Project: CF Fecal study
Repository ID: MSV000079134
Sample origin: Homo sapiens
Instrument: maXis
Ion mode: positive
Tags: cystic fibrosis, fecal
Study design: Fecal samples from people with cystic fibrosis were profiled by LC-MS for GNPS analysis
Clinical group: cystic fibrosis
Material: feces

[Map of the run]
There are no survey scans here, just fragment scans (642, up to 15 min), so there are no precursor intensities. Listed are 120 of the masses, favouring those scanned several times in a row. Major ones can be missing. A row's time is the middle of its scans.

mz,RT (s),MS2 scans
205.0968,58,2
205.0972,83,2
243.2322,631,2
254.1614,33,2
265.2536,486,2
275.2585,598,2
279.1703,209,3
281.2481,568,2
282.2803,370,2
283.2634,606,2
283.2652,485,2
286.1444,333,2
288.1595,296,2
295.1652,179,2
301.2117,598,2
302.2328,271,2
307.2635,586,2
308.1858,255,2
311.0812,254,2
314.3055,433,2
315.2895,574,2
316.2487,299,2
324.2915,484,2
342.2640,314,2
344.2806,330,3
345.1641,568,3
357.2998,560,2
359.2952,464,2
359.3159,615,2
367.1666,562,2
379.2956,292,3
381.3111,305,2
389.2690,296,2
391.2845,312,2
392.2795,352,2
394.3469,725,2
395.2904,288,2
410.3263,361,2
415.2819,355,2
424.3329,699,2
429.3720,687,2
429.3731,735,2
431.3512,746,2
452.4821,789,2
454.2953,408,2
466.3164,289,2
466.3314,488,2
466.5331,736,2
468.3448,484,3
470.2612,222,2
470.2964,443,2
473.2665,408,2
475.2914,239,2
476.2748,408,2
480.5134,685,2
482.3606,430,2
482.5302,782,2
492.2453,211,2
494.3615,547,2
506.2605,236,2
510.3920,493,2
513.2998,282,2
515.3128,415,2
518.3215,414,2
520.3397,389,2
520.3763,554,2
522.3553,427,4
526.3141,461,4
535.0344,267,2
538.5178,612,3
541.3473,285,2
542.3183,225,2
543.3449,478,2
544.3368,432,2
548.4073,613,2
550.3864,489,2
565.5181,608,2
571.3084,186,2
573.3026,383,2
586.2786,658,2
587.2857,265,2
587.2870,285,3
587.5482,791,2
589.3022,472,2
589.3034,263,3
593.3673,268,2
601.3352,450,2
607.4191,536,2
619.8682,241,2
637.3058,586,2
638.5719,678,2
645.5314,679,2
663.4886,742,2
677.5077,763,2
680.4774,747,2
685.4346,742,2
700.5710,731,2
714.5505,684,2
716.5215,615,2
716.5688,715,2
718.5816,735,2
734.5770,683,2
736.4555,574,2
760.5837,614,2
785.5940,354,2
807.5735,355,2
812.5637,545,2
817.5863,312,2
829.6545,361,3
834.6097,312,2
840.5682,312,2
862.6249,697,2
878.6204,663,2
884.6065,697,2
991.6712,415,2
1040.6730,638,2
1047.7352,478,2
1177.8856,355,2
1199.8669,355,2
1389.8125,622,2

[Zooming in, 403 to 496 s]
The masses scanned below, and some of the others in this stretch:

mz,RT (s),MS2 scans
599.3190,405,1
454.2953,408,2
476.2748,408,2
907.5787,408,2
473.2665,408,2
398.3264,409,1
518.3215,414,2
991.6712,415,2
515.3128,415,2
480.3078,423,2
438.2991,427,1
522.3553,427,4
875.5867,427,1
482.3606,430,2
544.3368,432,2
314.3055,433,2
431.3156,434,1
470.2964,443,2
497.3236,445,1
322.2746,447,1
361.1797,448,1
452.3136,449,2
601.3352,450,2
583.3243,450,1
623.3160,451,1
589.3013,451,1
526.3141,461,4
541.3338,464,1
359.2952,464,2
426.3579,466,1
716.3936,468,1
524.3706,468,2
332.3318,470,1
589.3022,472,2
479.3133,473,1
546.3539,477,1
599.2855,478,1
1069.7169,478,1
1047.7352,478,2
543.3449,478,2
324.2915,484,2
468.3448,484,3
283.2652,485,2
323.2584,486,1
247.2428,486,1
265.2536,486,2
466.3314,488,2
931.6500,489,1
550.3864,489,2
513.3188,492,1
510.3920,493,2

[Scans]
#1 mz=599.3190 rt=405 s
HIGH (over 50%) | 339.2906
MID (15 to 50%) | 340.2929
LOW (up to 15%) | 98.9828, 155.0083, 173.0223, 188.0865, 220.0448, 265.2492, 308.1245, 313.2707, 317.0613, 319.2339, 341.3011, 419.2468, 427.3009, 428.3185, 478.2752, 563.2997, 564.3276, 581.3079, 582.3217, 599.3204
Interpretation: Probably LPI 18:1, C27H51O12P, as [M+H]+. Estimated probability 0.73.
Peak assignments: 599.3204 C27H52O12P+ (precursor); 581.3079 C27H50O11P+ (loss of H2O); 563.2997 C27H48O10P+ (loss of 2 H2O); 339.2906 C21H39O3+

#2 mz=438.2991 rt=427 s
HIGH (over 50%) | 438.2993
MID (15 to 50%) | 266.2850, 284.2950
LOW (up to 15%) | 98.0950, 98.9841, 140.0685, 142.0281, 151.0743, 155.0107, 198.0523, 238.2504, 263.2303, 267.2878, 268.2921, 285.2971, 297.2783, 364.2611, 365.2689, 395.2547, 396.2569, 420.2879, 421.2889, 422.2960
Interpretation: Level 3: C21H44NO6P | [M+H]+ | LPE O-16:1 or isomer. Class: ether lysophosphatidylethanolamine.
Peak assignments: 438.2993 C21H45NO6P+ (precursor); 420.2879 C21H43NO5P+ (loss of H2O); 364.2611 C18H39NO4P+ (loss of C3H6O2); 284.2950 C18H38NO+; 266.2850 C18H36N+; 198.0523 C5H13NO5P+; 155.0107 C3H8O5P+; 98.9841 H4O4P+

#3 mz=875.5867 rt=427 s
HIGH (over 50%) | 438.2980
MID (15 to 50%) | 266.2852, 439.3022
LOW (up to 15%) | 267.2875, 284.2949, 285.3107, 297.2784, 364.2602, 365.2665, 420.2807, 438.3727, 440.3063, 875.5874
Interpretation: Elutes with scan 2, and together they fit one molecule, C21H44NO6P, as [M+H]+ there and [2M+H]+ here. So this ion is probably C42H89N2O12P2+.
Peak assignments: 875.5874 C42H89N2O12P2+ (precursor); 364.2602 C18H39NO4P+; 284.2949 C18H38NO+; 266.2852 C18H36N+

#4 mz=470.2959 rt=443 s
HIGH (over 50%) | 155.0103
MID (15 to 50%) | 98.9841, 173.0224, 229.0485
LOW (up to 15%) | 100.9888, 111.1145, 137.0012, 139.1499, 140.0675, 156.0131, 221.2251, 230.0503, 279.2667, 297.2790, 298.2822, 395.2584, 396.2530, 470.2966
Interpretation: Probably LPG O-16:1, C22H45O8P, as [M+H]+. What was isolated is the M+1 isotope of that ion. Estimated probability 0.73.

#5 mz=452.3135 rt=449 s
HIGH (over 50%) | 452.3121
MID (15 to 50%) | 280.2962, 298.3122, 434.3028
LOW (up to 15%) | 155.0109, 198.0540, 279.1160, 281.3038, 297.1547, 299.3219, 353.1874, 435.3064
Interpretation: Best ion formula, uncertain: C22H47NO6P+. This scan alone may not settle the call.

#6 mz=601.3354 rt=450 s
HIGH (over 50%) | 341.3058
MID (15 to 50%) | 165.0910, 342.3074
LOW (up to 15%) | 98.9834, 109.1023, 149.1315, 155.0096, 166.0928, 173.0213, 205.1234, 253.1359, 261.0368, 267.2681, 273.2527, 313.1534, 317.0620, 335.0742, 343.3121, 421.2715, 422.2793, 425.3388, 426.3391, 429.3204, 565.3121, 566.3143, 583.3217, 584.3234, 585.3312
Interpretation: Probably LPI 18:0, C27H53O12P, as [M+H]+. Estimated probability 0.74.
Peak assignments: 583.3217 C27H52O11P+ (loss of H2O); 565.3121 C27H50O10P+ (loss of 2 H2O); 425.3388 C22H50O5P+; 421.2715 C21H42O6P+; 341.3058 C21H41O3+; 335.0742 C9H20O11P+; 165.0910 C10H13O2+; 155.0096 C3H8O5P+; 109.1023 C8H13+; 98.9834 H4O4P+

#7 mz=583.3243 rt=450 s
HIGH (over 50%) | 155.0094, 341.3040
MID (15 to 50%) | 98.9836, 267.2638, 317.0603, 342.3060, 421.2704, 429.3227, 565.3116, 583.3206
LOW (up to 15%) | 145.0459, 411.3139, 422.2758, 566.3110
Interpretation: Appears at about the same time as scan 6, and together they fit one molecule, C27H53O12P, as [M+H]+ there and [M+H-H2O]+ here. Probably LPI 18:0, C27H53O12P, as [M+H-H2O]+. Estimated probability 0.77.
Peak assignments: 583.3206 C27H52O11P+ (precursor); 565.3116 C27H50O10P+ (loss of H2O); 429.3227 C24H45O6+; 421.2704 C21H42O6P+; 341.3040 C21H41O3+; 155.0094 C3H8O5P+; 98.9836 H4O4P+

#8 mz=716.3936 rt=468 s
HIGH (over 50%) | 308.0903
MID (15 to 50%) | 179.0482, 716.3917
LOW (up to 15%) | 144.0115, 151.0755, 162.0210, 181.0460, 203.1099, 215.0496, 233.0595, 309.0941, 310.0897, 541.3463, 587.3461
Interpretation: Best ion formula, uncertain: C38H58N3O8S+. Estimated probability 0.61.
Peak assignments: 716.3917 C38H58N3O8S+ (precursor); 587.3461 C36H47N2O5+; 310.0897 C18H16NO2S+; 203.1099 C10H19O2S+; 181.0460 C4H9N2O6+; 151.0755 C9H11O2+; 144.0115 C5H6NO2S+

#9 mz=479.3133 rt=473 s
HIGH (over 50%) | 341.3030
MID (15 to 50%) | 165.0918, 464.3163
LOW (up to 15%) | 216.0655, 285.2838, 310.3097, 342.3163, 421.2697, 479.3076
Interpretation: Candidate ion formulas, none certain: C26H43N2O6+ 0.10.

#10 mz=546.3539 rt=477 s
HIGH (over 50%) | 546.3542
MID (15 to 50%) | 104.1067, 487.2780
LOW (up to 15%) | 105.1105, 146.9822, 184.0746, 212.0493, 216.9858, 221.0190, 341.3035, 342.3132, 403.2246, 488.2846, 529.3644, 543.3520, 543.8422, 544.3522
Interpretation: C26H54NO7P, [M+Na]+: LPC 18:0 or an isomer (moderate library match).
Peak assignments: 487.2780 C23H45NaO7P+ (loss of C3H9N); 341.3035 C21H41O3+; 221.0190 C5H11NaO6P+; 146.9822 C2H5NaO4P+; 104.1067 C5H14NO+

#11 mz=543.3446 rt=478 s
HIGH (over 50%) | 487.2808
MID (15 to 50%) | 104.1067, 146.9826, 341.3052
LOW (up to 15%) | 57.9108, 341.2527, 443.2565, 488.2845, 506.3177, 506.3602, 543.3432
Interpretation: Mass differences fit C4H8 to 487.2808. Fragments with one fitting formula: 104.1067 C5H14NO+. Possible markers: 104.1067 (choline).

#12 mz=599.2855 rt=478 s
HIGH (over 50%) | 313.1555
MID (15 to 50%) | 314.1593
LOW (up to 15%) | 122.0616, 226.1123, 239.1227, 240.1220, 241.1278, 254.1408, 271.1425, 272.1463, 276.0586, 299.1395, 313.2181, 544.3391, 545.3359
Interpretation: Likely formula C34H38N4O6 ([M+H]+, ion C34H39N4O6+). Estimated probability 0.93. Likely class: Tetrapyrroles and derivatives.
Candidates for C34H38N4O6 [M+H]+, with the chance of each: C=CC1=C(C)C(=O)NC1=Cc1[nH]c(C(C)c2[nH]c(C=C3NC(=O)C(C)=C3C=C)c(C)c2CCC(=O)O)c(CCC(=O)O)c1C 8%; C=CC1=C(C)C(=Cc2[nH]c(Cc3[nH]c(C=C4NC(=O)C(C)=C4C=C)c(C)c3CCC(=O)O)c(CCC(=O)OC)c2C)NC1=O 5%; C=CC1=C(C)C(=Cc2[nH]c(Cc3[nH]c(C=C4NC(=O)C(C)=C4C=C)c(C)c3CCC(=O)OC)c(CCC(=O)O)c2C)NC1=O 4%; C=CC1=C(C)C(=O)NC1=Cc1[nH]c(Cc2[nH]c(C=C3NC(=O)C(C)=C3C=C)c(C)c2CCC(=O)OC)c(CCC(=O)O)c1C 4%; C=CC1=C(C)C(=Cc2[nH]c(C(C)c3[nH]c(C=C4NC(=O)C(C)=C4C=C)c(C)c3CCC(=O)O)c(CCC(=O)O)c2C)NC1=O (in silico) 3%; none of these 76%
Peak assignments: 313.1555 C18H21N2O3+; 299.1395 C17H19N2O3+; 271.1425 C16H19N2O2+; 239.1227 C8H19N2O6+

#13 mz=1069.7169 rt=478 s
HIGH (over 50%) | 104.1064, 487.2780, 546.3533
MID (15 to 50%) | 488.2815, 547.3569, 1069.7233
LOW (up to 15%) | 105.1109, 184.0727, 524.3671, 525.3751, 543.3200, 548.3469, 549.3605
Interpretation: Comes out with scan 10, and the two masses fit one molecule, C26H54NO7P, as [M+Na]+ there and [2M+Na]+ here. So this ion is probably C52H108N2NaO14P2+.

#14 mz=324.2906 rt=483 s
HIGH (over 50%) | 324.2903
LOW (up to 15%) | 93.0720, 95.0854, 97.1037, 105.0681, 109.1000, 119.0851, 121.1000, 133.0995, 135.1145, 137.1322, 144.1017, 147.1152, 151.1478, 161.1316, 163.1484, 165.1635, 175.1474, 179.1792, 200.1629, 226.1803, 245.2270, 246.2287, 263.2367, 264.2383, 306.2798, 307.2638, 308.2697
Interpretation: Likely formula C20H37NO2 ([M+H]+, ion C20H38NO2+). Estimated probability 0.93.
Peak assignments: 324.2903 C20H38NO2+ (precursor); 307.2638 C20H35O2+ (loss of NH3); 306.2798 C20H36NO+ (loss of H2O); 263.2367 C18H31O+ (loss of C2H7NO); 245.2270 C18H29+; 226.1803 C13H24NO2+ (loss of C7H14); 179.1792 C13H23+; 175.1474 C13H19+; 165.1635 C12H21+; 163.1484 C12H19+; 161.1316 C12H17+; 151.1478 C11H19+; 144.1017 C7H14NO2+; 137.1322 C10H17+; 119.0851 C9H11+; 95.0854 C7H11+

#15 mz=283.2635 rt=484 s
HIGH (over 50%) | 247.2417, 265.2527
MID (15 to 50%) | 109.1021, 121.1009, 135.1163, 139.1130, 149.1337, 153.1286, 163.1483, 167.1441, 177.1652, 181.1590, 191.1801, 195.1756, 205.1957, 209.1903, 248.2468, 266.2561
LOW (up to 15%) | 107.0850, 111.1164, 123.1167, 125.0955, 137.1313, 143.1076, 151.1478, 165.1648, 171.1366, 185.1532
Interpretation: The ion is C18H35O2+. Estimated probability 1.00.
Peak assignments: 265.2527 C18H33O+ (loss of H2O); 247.2417 C18H31+ (loss of 2 H2O); 209.1903 C14H25O+ (loss of C4H10O); 205.1957 C15H25+; 195.1756 C13H23O+ (loss of C5H12O); 185.1532 C11H21O2+ (loss of C7H14); 181.1590 C12H21O+; 167.1441 C11H19O+; 165.1648 C12H21+; 151.1478 C11H19+; 143.1076 C8H15O2+; 135.1163 C10H15+; 125.0955 C8H13O+; 123.1167 C9H15+; 121.1009 C9H13+; 111.1164 C8H15+; 109.1021 C8H13+; 107.0850 C8H11+

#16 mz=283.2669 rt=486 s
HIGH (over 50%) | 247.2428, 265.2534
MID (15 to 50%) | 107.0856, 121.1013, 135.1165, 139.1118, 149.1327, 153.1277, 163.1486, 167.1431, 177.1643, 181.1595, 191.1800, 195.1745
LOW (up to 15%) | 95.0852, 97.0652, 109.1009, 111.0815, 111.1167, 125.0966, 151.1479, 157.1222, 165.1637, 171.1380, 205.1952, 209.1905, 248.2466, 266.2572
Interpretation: No annotation.

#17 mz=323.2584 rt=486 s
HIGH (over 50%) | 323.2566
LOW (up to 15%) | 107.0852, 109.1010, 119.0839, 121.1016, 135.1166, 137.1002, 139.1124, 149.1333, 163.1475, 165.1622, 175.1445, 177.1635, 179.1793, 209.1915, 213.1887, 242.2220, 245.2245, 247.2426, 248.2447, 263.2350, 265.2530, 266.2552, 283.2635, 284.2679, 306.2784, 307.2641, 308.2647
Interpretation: The ion is C20H35O3+. This scan alone may not settle the call. Estimated probability 0.91.
Peak assignments: 323.2566 C20H35O3+ (precursor); 265.2530 C18H33O+ (loss of C2H2O2); 247.2426 C18H31+ (loss of C2H4O3); 179.1793 C13H23+; 177.1635 C13H21+; 163.1475 C12H19+; 149.1333 C11H17+; 139.1124 C9H15O+; 135.1166 C10H15+; 121.1016 C9H13+; 109.1010 C8H13+; 107.0852 C8H11+

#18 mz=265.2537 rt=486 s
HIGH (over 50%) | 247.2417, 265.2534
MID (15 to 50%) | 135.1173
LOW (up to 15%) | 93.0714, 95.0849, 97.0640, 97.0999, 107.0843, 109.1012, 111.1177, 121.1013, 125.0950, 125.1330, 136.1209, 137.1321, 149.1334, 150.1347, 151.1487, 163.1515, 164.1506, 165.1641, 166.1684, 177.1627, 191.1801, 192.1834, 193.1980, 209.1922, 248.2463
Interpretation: Likely formula C18H34O2 ([M+H-H2O]+, ion C18H33O+). Estimated probability 0.80. Likely class: Fatty Acyls.
Peak assignments: 265.2534 C18H33O+ (precursor); 247.2417 C18H31+ (loss of H2O); 191.1801 C14H23+ (loss of C4H10O); 177.1627 C13H21+ (loss of C5H12O); 165.1641 C12H21+; 151.1487 C11H19+; 149.1334 C11H17+; 137.1321 C10H17+; 135.1173 C10H15+; 125.1330 C9H17+; 121.1013 C9H13+; 111.1177 C8H15+; 109.1012 C8H13+; 97.0640 C6H9O+; 95.0849 C7H11+

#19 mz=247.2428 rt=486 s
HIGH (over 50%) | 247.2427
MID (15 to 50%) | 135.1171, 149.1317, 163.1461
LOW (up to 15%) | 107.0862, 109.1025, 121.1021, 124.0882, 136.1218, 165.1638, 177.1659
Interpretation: Elutes with scan 18, and together they fit one molecule, C18H34O2, as [M+H-H2O]+ there and [M+H-2H2O]+ here. So this ion is probably C18H31+.
Peak assignments: 247.2427 C18H31+ (precursor); 165.1638 C12H21+ (loss of C6H10); 149.1317 C11H17+ (loss of C7H14); 135.1171 C10H15+; 121.1021 C9H13+; 107.0862 C8H11+

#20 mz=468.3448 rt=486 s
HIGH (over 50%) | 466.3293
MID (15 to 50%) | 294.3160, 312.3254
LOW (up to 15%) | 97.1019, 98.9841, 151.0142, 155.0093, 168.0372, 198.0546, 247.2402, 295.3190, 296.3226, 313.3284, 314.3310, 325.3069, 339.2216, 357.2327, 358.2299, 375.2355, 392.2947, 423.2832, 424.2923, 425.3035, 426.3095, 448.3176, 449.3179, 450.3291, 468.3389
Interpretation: The ion is C23H51NO6P+.

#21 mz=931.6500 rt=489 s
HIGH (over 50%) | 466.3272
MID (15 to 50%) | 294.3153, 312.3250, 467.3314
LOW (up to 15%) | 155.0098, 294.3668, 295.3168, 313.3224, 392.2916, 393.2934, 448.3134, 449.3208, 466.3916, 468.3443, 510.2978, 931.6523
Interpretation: Best ion formula, uncertain: C46H97N2O12P2+. Estimated probability 0.80.
Peak assignments: 931.6523 C46H97N2O12P2+ (precursor); 466.3272 C23H49NO6P+; 392.2916 C20H43NO4P+; 312.3250 C20H42NO+; 294.3153 C20H40N+

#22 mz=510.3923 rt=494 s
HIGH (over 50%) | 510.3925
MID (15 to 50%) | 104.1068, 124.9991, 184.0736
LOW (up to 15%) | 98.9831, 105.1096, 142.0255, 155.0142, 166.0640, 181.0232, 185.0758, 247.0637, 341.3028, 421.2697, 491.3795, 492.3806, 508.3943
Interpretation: Probably LPC O-18:0, C26H56NO6P, as [M+H]+. Estimated probability 0.76.
Peak assignments: 510.3925 C26H57NO6P+ (precursor); 184.0736 C5H15NO4P+; 124.9991 C2H6O4P+; 104.1068 C5H14NO+

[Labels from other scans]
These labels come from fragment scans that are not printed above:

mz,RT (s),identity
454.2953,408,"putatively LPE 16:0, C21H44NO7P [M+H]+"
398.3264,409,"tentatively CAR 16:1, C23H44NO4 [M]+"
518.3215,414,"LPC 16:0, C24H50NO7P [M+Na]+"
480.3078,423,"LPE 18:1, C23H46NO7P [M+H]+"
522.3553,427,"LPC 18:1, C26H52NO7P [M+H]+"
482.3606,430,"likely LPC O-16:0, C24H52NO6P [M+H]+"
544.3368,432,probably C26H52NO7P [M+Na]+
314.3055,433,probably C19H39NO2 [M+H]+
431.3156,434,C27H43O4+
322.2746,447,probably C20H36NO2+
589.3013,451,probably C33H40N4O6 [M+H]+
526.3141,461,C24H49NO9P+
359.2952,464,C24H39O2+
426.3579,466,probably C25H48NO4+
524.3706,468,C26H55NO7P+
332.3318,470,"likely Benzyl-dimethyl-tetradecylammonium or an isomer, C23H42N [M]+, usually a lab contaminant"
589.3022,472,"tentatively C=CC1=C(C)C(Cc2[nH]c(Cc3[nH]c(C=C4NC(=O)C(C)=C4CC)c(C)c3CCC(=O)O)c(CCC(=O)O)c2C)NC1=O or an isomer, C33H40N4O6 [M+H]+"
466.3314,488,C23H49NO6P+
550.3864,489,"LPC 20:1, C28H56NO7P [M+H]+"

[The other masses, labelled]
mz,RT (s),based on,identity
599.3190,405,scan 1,"likely LPI 18:1, C27H51O12P [M+H]+"
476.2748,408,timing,probably [M+Na]+ of the molecule that gives 454.2953 (putatively LPE 16:0)
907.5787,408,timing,probably [2M+H]+ of the molecule that gives 454.2953 (putatively LPE 16:0)
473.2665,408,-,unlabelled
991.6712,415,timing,probably [2M+H]+ of the molecule that gives 518.3215 (LPC 16:0)
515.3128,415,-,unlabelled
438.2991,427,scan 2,"tentatively LPE O-16:1 or an isomer, C21H44NO6P [M+H]+"
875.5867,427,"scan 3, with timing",probably [2M+H]+ of the molecule that gives 438.2991 (tentatively LPE O-16:1 or an isomer)
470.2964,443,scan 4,perhaps an isotope peak of C22H46O8P+
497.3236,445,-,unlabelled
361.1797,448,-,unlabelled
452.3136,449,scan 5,tentatively C22H47NO6P+
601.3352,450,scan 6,"likely LPI 18:0, C27H53O12P [M+H]+"
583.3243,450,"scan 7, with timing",probably [M+H-H2O]+ of the molecule that gives 601.3352 (likely LPI 18:0)
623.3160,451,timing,probably [M+Na]+ of the molecule that gives 601.3352 (likely LPI 18:0)
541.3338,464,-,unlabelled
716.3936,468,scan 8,tentatively C38H58N3O8S+
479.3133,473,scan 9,unlabelled
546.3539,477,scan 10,"tentatively LPC 18:0 or an isomer, C26H54NO7P [M+Na]+"
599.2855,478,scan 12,probably C34H38N4O6 [M+H]+
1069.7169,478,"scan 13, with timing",probably [2M+Na]+ of the molecule that gives 546.3539 (tentatively LPC 18:0 or an isomer)
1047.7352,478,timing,probably [2M+H]+ of the molecule that gives 546.3539 (tentatively LPC 18:0 or an isomer)
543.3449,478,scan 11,unlabelled
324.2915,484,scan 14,probably C20H37NO2 [M+H]+
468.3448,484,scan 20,probably C23H51NO6P+
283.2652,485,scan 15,C18H35O2+
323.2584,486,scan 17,probably C20H35O3+
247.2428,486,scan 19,C18H31+
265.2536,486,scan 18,probably C18H34O2 [M+H-H2O]+
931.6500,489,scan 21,tentatively C46H97N2O12P2+
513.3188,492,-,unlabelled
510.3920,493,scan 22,"likely LPC O-18:0, C26H56NO6P [M+H]+"

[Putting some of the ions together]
- At 408 s, 3 masses probably come from one molecule, putatively LPE 16:0 (C21H44NO7P): 454.2953 [M+H]+, 476.2748 [M+Na]+ and 907.5787 [2M+H]+.
- At 414 s, 2 masses probably come from one molecule, LPC 16:0 (C24H50NO7P): 518.3215 [M+Na]+ and 991.6712 [2M+H]+.
- At 427 s, 2 masses probably come from one molecule, tentatively LPE O-16:1 or an isomer (C21H44NO6P): 438.2991 [M+H]+ and 875.5867 [2M+H]+.
- At 450 s, 3 masses probably come from one molecule, likely LPI 18:0 (C27H53O12P): 601.3352 [M+H]+, 623.3160 [M+Na]+ and 583.3243 [M+H-H2O]+.
- At 477 s, 3 masses probably come from one molecule, tentatively LPC 18:0 or an isomer (C26H54NO7P): 546.3539 [M+Na]+, 1047.7352 [2M+H]+ and 1069.7169 [2M+Na]+.